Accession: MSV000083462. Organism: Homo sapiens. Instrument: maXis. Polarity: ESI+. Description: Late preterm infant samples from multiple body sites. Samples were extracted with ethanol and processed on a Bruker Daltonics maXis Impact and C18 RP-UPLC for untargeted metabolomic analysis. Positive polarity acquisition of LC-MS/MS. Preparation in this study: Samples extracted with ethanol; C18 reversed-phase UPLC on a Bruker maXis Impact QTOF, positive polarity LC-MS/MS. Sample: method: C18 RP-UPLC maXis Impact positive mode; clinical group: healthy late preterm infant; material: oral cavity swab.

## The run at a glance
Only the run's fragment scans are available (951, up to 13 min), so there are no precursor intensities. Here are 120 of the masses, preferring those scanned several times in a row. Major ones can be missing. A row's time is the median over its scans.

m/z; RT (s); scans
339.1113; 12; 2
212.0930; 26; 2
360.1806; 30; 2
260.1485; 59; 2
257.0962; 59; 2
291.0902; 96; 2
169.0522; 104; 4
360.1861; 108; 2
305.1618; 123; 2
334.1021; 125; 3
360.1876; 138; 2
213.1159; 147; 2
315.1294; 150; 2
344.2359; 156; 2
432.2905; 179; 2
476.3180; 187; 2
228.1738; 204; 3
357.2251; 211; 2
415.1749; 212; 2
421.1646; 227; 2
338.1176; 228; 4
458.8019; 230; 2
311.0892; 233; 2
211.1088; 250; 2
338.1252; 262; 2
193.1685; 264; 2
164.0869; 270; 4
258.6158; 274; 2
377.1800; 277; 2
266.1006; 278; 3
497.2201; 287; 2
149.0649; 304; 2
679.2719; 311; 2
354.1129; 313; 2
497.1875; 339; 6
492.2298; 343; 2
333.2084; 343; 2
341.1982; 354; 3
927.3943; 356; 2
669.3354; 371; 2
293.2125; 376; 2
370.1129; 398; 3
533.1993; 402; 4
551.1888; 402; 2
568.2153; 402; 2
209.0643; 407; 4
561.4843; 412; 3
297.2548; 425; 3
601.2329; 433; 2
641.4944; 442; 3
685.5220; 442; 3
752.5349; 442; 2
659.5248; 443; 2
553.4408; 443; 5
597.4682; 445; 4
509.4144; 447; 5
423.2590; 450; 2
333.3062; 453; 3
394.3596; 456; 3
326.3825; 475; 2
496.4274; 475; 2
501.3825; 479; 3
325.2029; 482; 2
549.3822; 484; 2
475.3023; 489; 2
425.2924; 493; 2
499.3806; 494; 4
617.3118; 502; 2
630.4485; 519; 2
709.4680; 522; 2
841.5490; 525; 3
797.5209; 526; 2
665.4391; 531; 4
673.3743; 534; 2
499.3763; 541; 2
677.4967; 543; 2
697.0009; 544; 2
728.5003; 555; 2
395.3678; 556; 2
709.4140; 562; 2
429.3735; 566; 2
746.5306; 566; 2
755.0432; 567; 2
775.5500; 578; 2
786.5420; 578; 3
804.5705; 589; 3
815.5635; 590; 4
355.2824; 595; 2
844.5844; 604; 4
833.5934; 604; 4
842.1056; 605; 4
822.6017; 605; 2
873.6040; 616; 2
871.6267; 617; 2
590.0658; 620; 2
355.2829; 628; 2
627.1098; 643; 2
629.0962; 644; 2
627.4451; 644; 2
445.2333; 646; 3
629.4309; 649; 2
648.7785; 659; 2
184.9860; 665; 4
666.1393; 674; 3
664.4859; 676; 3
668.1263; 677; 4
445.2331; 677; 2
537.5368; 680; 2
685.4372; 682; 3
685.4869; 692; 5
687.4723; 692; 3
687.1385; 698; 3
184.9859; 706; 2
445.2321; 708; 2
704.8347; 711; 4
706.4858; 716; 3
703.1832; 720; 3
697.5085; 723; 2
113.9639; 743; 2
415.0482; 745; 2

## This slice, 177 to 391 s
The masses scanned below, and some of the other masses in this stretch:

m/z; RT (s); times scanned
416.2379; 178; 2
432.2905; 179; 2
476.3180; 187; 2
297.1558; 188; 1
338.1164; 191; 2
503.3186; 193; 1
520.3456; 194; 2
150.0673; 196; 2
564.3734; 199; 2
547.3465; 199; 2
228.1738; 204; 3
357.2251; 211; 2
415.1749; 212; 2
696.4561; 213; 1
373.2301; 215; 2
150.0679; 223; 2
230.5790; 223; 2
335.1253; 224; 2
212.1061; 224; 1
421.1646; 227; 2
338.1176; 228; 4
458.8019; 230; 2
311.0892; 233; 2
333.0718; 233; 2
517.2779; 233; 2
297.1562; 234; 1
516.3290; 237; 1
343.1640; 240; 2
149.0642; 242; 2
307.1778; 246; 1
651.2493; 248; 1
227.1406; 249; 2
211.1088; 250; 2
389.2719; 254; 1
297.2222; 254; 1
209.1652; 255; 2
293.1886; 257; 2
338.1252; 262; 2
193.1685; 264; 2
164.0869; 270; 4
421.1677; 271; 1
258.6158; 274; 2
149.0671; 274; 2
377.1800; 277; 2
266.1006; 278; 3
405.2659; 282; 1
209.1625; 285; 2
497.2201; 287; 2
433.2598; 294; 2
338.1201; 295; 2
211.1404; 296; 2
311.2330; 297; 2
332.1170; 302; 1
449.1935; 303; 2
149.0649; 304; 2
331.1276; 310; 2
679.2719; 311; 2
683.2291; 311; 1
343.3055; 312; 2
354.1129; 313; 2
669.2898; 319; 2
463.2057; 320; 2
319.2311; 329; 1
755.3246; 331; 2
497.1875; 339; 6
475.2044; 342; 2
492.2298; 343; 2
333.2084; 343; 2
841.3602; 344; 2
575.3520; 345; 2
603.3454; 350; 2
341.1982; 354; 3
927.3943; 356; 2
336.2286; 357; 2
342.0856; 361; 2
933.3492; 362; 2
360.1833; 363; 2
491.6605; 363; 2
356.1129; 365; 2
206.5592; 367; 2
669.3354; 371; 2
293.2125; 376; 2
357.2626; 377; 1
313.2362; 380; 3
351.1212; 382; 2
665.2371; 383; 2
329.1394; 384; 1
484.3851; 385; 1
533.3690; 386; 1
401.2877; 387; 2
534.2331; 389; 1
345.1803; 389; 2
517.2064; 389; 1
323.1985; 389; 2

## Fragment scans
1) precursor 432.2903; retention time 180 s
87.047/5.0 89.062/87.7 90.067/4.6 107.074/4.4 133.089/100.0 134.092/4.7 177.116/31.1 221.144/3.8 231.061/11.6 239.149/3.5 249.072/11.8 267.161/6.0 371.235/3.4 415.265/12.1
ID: Best ion formula, uncertain: C24H38N3O4+. This scan alone may not settle the call.
Peak assignments:
  m/z 415.265 C24H35N2O4+ loss of NH3
  m/z 267.161 C15H23O4+

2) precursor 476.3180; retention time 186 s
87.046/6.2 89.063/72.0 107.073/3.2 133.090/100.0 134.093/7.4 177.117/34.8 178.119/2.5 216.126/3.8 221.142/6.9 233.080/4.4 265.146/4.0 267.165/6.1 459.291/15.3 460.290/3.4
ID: Neutral losses: NH3 to 459.291. Small ions: 87.046 C4H7O2+.

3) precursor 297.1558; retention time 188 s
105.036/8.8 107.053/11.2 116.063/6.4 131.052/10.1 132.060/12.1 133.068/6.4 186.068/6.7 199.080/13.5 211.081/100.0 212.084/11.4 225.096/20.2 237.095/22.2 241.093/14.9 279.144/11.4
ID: Neutral losses: H2O to 279.144, C4H8 to 241.093.

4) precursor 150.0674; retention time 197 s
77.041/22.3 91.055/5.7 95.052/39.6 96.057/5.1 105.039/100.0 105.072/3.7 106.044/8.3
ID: Ion C7H8N3O+, likely [M+H]+ of C7H7N3O; structure open. Much of the strong signal is not assigned to this ion.

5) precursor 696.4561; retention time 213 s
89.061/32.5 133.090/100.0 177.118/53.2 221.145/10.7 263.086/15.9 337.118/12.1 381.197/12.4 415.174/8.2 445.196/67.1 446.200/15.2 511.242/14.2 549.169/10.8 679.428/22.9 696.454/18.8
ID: Neutral losses: NH3 to 679.428. Small ions: 89.061 C4H9O2+.

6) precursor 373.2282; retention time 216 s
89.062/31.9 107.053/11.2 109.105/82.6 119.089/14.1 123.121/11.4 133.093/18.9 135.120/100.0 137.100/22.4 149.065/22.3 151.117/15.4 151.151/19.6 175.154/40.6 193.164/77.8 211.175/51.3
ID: Neutral losses: C6H10O5 to 211.175, C6H12O6 to 193.164.

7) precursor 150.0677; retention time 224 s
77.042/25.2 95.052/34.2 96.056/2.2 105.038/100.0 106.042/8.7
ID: Best ion formula, uncertain: C7H8N3O+. This scan alone may not settle the call. Much of the strong signal is not assigned to this ion.

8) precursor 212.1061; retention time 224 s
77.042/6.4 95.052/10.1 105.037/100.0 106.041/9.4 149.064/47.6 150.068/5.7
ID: Tentative formulas, best first: C6H18N3O3S+ 0.44.

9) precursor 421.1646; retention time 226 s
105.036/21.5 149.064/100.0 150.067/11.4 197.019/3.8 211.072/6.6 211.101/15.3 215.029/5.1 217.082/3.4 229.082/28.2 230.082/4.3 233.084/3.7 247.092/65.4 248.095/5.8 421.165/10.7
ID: Tentative formulas, best first: C17H29N2O8S+ 0.11.

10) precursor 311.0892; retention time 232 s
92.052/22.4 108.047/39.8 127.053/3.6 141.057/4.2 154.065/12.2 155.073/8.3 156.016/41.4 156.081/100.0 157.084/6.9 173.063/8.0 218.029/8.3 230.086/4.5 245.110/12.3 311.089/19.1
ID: Tentative formulas, best first: C14H19N2O2S2+ 0.30.

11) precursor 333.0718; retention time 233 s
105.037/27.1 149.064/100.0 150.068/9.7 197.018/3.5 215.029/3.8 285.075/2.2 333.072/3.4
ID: Tentative formulas, best first: C16H17N2O2S2+ 0.18.

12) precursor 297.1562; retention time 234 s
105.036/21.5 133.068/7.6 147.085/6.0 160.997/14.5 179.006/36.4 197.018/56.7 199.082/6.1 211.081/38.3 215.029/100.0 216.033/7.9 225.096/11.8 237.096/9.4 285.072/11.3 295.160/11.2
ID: Best ion formula, uncertain: C18H21N2O2+. This scan alone may not settle the call. Much of the strong signal is not assigned to this ion.

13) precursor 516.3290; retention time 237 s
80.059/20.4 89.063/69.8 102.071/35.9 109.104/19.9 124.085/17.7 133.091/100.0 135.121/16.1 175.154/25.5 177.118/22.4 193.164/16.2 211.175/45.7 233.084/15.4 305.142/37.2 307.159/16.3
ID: No annotation.

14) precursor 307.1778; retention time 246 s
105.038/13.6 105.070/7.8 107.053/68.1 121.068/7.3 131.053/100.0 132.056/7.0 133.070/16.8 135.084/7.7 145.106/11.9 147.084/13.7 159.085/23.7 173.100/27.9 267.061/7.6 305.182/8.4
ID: Tentative formulas, best first: C15H31O2S2+ 0.12.

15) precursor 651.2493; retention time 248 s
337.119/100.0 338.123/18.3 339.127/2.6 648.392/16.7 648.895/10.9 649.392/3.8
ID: Tentative formulas, best first: C28H43O17+ 0.13.

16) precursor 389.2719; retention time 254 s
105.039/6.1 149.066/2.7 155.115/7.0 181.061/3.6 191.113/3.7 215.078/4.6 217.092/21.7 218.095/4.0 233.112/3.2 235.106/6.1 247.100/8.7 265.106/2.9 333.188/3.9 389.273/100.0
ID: Best ion formula, uncertain: C24H37O4+. This scan alone may not settle the call.

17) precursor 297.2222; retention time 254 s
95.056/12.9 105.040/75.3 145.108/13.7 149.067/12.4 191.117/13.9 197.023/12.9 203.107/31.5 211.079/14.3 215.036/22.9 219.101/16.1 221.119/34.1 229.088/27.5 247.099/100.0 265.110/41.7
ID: Best ion formula, uncertain: C21H29O+. This scan alone may not settle the call. Much of the strong signal is not assigned to this ion.

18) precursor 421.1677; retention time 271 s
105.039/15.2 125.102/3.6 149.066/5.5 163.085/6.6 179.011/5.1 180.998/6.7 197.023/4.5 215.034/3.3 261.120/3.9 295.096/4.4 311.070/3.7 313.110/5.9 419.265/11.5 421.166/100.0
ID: Best ion formula, uncertain: C23H26NaO6+. This ion alone may not settle the call.

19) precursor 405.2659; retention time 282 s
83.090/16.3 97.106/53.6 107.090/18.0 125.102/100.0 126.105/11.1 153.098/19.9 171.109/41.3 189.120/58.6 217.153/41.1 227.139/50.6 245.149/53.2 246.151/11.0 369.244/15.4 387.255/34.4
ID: Best ion formula, uncertain: C24H37O5+. This scan alone may not settle the call. Much of the strong signal is not assigned to this ion.

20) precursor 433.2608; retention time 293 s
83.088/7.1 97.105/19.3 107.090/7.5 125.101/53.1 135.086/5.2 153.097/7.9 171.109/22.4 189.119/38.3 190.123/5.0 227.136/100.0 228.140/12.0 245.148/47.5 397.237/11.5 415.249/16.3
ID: Neutral losses: H2O to 415.249, 2 H2O to 397.237.

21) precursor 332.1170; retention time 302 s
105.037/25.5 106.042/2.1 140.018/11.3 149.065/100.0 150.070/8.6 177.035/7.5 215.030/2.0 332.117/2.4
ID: Not annotated.

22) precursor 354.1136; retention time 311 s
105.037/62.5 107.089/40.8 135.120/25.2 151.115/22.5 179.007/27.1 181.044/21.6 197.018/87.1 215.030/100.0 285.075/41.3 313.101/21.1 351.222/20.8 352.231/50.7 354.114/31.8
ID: Reads as metal adduct ion. This scan alone may not settle the call.

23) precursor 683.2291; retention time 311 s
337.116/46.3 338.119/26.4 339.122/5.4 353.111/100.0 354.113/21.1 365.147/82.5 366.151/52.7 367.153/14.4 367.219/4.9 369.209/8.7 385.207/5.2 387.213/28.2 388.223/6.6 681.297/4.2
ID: Tentative formulas, best first: C30H39N2O16+ 0.12.

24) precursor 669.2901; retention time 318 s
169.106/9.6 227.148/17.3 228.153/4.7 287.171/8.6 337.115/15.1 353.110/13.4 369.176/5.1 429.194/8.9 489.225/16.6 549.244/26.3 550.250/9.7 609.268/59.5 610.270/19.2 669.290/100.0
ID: Neutral losses: C2H4O2 to 609.268, C6H12O6 to 489.225.

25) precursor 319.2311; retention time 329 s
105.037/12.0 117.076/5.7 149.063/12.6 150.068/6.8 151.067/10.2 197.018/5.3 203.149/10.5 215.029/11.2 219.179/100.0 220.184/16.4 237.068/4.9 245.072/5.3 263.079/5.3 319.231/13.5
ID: Tentative formulas, best first: C17H35O3S+ 0.27.

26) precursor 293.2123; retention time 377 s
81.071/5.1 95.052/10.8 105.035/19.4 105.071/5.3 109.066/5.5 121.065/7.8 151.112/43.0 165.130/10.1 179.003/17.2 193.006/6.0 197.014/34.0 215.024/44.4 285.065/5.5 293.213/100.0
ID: The ion is C18H29O3+. This scan alone may not settle the call.

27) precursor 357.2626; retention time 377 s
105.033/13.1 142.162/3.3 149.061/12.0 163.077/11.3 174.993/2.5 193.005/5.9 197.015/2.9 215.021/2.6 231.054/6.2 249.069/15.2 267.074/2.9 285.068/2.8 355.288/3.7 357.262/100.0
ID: Not annotated.

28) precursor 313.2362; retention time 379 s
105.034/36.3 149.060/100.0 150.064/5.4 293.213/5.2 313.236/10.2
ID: Tentative formulas, best first: C18H33O4+ 0.66. If right, neutral C18H32O4, [M+H]+. Assuming C18H33O4+: assigned ions: 149.060 C9H9O2+, 105.034 C7H5O+.

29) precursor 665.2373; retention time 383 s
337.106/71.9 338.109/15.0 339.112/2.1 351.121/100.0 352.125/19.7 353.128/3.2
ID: Tentative formulas, best first: C39H37O10+ 0.13.

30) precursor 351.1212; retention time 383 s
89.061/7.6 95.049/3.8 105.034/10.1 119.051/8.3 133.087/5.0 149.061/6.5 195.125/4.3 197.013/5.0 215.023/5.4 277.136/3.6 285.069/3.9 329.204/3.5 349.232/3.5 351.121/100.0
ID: Best ion formula, uncertain: C21H19O5+. This scan alone may not settle the call.
Peak assignments:
  m/z 351.121 C21H19O5+ (precursor)
  m/z 149.061 C9H9O2+
  m/z 119.051 C8H7O+
  m/z 105.034 C7H5O+
  m/z 95.049 C6H7O+

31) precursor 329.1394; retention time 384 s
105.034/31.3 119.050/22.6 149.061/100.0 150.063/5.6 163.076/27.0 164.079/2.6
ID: [M+H]+ of C19H20O5; best candidate, uncertain: 2-(2-benzoyloxyethoxy)ethyl 4-methylbenzoate, Cc1ccc(C(=O)OCCOCCOC(=O)c2ccccc2)cc1. Likely class: Benzene and substituted derivatives.
Peak assignments:
  m/z 163.076 C10H11O2+
  m/z 149.061 C9H9O2+
  m/z 119.050 C8H7O+
  m/z 105.034 C7H5O+
Structure candidates for C19H20O5 [M+H]+, most likely first:
  0.61 2-(2-benzoyloxyethoxy)ethyl 4-methylbenzoate, Cc1ccc(C(=O)OCCOCCOC(=O)c2ccccc2)cc1
  0.39 none of these

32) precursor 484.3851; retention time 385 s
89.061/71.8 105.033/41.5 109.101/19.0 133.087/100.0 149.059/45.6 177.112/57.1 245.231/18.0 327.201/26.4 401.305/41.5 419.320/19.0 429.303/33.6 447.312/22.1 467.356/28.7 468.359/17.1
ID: Ion C24H54NO8+, likely [M+NH4]+ of C24H50O8; structure open. This scan alone may not settle the call.
Peak assignments:
  m/z 468.359 C23H50NO8+ loss of CH4
  m/z 467.356 C24H51O8+ loss of NH3
  m/z 327.201 C14H31O8+
  m/z 177.112 C8H17O4+
  m/z 149.059 C9H9O2+
  m/z 133.087 C6H13O3+
  m/z 109.101 C8H13+
  m/z 105.033 C7H5O+
  m/z 89.061 C4H9O2+
Structure candidates for C24H50O8 [M+NH4]+, most likely first:
  0.29 CCCCCCCCCCOCCOCCOCCOCCOCCOCCOCCO
  0.71 none of these

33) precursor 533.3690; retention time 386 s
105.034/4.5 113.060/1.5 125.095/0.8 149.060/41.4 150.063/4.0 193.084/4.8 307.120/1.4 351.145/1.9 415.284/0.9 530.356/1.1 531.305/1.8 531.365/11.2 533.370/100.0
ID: Best ion formula, uncertain: C26H54NaO9+. This ion alone may not settle the call.
Peak assignments:
  m/z 149.060 C9H9O2+
  m/z 105.034 C7H5O+

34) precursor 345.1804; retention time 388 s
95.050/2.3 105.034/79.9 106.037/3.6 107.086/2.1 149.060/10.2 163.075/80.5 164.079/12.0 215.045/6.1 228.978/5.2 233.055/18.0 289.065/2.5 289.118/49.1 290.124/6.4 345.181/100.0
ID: Ion C15H31NaO5P+, likely [M+Na]+ of C15H31O5P; structure open. Likely class: Organic phosphonic acids and derivatives. This scan alone may not settle the call.
Peak assignments:
  m/z 345.181 C15H31NaO5P+ (precursor)
  m/z 289.118 C11H23NaO5P+ loss of C4H8
  m/z 233.055 C7H15NaO5P+
  m/z 215.045 C7H13NaO4P+
  m/z 163.075 C10H11O2+
  m/z 149.060 C9H9O2+
  m/z 105.034 C7H5O+
Structure candidates for C15H31O5P [M+Na]+, most likely first:
  0.33 butyl 3-dibutoxyphosphorylpropanoate, CCCCOC(=O)CCP(=O)(OCCCC)OCCCC
  0.05 butyl 2-dibutoxyphosphorylpropanoate, CCCCOC(=O)C(C)P(=O)(OCCCC)OCCCC
  0.62 none of these

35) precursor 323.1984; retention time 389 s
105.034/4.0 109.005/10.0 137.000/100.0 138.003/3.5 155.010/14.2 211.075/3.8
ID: Comes out with scan 34, and the two masses fit one molecule, C15H31O5P, as [M+Na]+ there and [M+H]+ here. Likely butyl 3-dibutoxyphosphorylpropanoate, CCCCOC(=O)CCP(=O)(OCCCC)OCCCC (C15H31O5P, [M+H]+). Likely class: Organic phosphonic acids and derivatives.
Peak assignments:
  m/z 155.010 C3H8O5P+
  m/z 137.000 C3H6O4P+
  m/z 109.005 C2H6O3P+
  m/z 105.034 C7H5O+
Structure candidates for C15H31O5P [M+H]+, most likely first:
  0.72 butyl 3-dibutoxyphosphorylpropanoate, CCCCOC(=O)CCP(=O)(OCCCC)OCCCC
  0.28 none of these

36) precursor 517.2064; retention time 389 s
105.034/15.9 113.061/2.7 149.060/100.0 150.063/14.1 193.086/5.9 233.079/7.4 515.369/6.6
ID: Best ion formula, uncertain: C27H33O10+. Likely class: Benzene and substituted derivatives.
Peak assignments:
  m/z 233.079 C13H13O4+
  m/z 193.086 C11H13O3+
  m/z 149.060 C9H9O2+
  m/z 105.034 C7H5O+
Structure candidates for C27H32O10 [M+H]+, most likely first:
  0.15 O=C(CCCC(=O)OCCOCCOC(=O)c1ccccc1)OCCOCCOC(=O)c1ccccc1 (in silico)
  0.03 CC(C)(C(=O)OCCOCCOC(=O)c1ccccc1)C(=O)OCCOCCOC(=O)c1ccccc1 (in silico)
  0.82 none of these

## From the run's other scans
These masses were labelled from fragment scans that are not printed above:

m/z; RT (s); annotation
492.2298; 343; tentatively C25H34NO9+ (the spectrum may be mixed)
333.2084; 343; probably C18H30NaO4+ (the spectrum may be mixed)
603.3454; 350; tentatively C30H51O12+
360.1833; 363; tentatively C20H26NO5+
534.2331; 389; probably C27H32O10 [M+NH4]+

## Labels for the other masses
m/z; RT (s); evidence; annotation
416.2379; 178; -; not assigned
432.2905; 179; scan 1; tentatively C24H38N3O4+
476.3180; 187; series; probably a PEG-type polymer or detergent, one of a series 44.026 Da apart in neutral mass
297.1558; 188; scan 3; not assigned
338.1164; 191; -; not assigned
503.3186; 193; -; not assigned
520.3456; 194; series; probably a PEG-type polymer or detergent, one of a series 44.026 Da apart in neutral mass
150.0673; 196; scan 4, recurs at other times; probably C7H7N3O [M+H]+ (the spectrum may be mixed) (perhaps background, or a peak's tail)
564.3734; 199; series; probably a PEG-type polymer or detergent, one of a series 44.026 Da apart in neutral mass
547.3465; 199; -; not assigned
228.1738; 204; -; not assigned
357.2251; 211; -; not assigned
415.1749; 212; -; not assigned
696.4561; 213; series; probably a PEG-type polymer or detergent, one of a series 44.026 Da apart in neutral mass
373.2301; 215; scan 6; not assigned
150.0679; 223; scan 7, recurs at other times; tentatively C7H8N3O+ (the spectrum may be mixed) (perhaps background, or a peak's tail)
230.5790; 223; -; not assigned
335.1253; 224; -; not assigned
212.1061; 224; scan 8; not assigned
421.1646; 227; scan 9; not assigned
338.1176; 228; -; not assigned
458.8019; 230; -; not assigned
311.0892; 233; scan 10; not assigned
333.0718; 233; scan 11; not assigned
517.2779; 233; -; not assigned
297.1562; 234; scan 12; tentatively C18H21N2O2+ (the spectrum may be mixed)
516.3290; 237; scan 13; not assigned
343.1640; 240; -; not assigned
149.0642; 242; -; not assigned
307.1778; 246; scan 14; not assigned
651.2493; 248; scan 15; not assigned
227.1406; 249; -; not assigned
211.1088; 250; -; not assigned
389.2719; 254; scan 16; tentatively C24H37O4+
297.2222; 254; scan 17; tentatively C21H29O+ (the spectrum may be mixed)
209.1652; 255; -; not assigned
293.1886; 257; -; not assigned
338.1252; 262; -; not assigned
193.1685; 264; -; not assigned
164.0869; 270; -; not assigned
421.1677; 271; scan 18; tentatively C23H26NaO6+
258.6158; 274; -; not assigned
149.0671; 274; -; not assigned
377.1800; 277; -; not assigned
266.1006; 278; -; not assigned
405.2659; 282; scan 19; tentatively C24H37O5+ (the spectrum may be mixed)
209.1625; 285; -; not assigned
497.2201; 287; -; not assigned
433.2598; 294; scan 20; not assigned
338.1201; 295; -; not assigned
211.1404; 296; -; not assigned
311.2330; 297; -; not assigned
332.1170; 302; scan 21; not assigned
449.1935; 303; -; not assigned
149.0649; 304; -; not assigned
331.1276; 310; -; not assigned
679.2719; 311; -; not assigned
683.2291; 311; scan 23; not assigned
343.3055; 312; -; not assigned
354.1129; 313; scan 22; probably a metal adduct ion
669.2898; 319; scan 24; not assigned
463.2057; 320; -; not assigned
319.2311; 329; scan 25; not assigned
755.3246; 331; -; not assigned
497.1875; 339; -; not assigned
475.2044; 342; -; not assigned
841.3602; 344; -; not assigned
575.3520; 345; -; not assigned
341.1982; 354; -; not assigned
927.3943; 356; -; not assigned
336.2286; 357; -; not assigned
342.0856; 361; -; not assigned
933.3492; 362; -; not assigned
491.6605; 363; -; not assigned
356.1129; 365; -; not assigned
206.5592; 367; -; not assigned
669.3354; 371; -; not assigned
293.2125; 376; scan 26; probably C18H29O3+
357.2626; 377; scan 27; not assigned
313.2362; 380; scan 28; not assigned
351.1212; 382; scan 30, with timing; tentatively C21H19O5+, though it may just be [M+Na]+ of the molecule that gives 329.1394 (tentatively 2-(2-benzoyloxyethoxy)ethyl 4-methylbenzoate), usually a lab contaminant
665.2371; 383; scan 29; not assigned
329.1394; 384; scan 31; tentatively 2-(2-benzoyloxyethoxy)ethyl 4-methylbenzoate, C19H20O5 [M+H]+, usually a lab contaminant
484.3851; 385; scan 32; probably C24H50O8 [M+NH4]+
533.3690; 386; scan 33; tentatively C26H54NaO9+
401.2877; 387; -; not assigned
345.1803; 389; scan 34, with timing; probably [M+Na]+ of the molecule that gives 323.1985 (likely butyl 3-dibutoxyphosphorylpropanoate), usually a lab contaminant
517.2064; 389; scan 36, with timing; probably [M+H]+ of the molecule that gives 534.2331 (C27H32O10)
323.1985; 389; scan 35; likely butyl 3-dibutoxyphosphorylpropanoate, C15H31O5P [M+H]+, usually a lab contaminant

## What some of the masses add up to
- At 389 s, 2 masses probably come from one molecule, C27H32O10: 534.2331 [M+NH4]+ and 517.2064 [M+H]+.
- At 389 s, 2 masses probably come from one molecule, likely butyl 3-dibutoxyphosphorylpropanoate (C15H31O5P), usually a lab contaminant: 323.1985 [M+H]+ and 345.1803 [M+Na]+.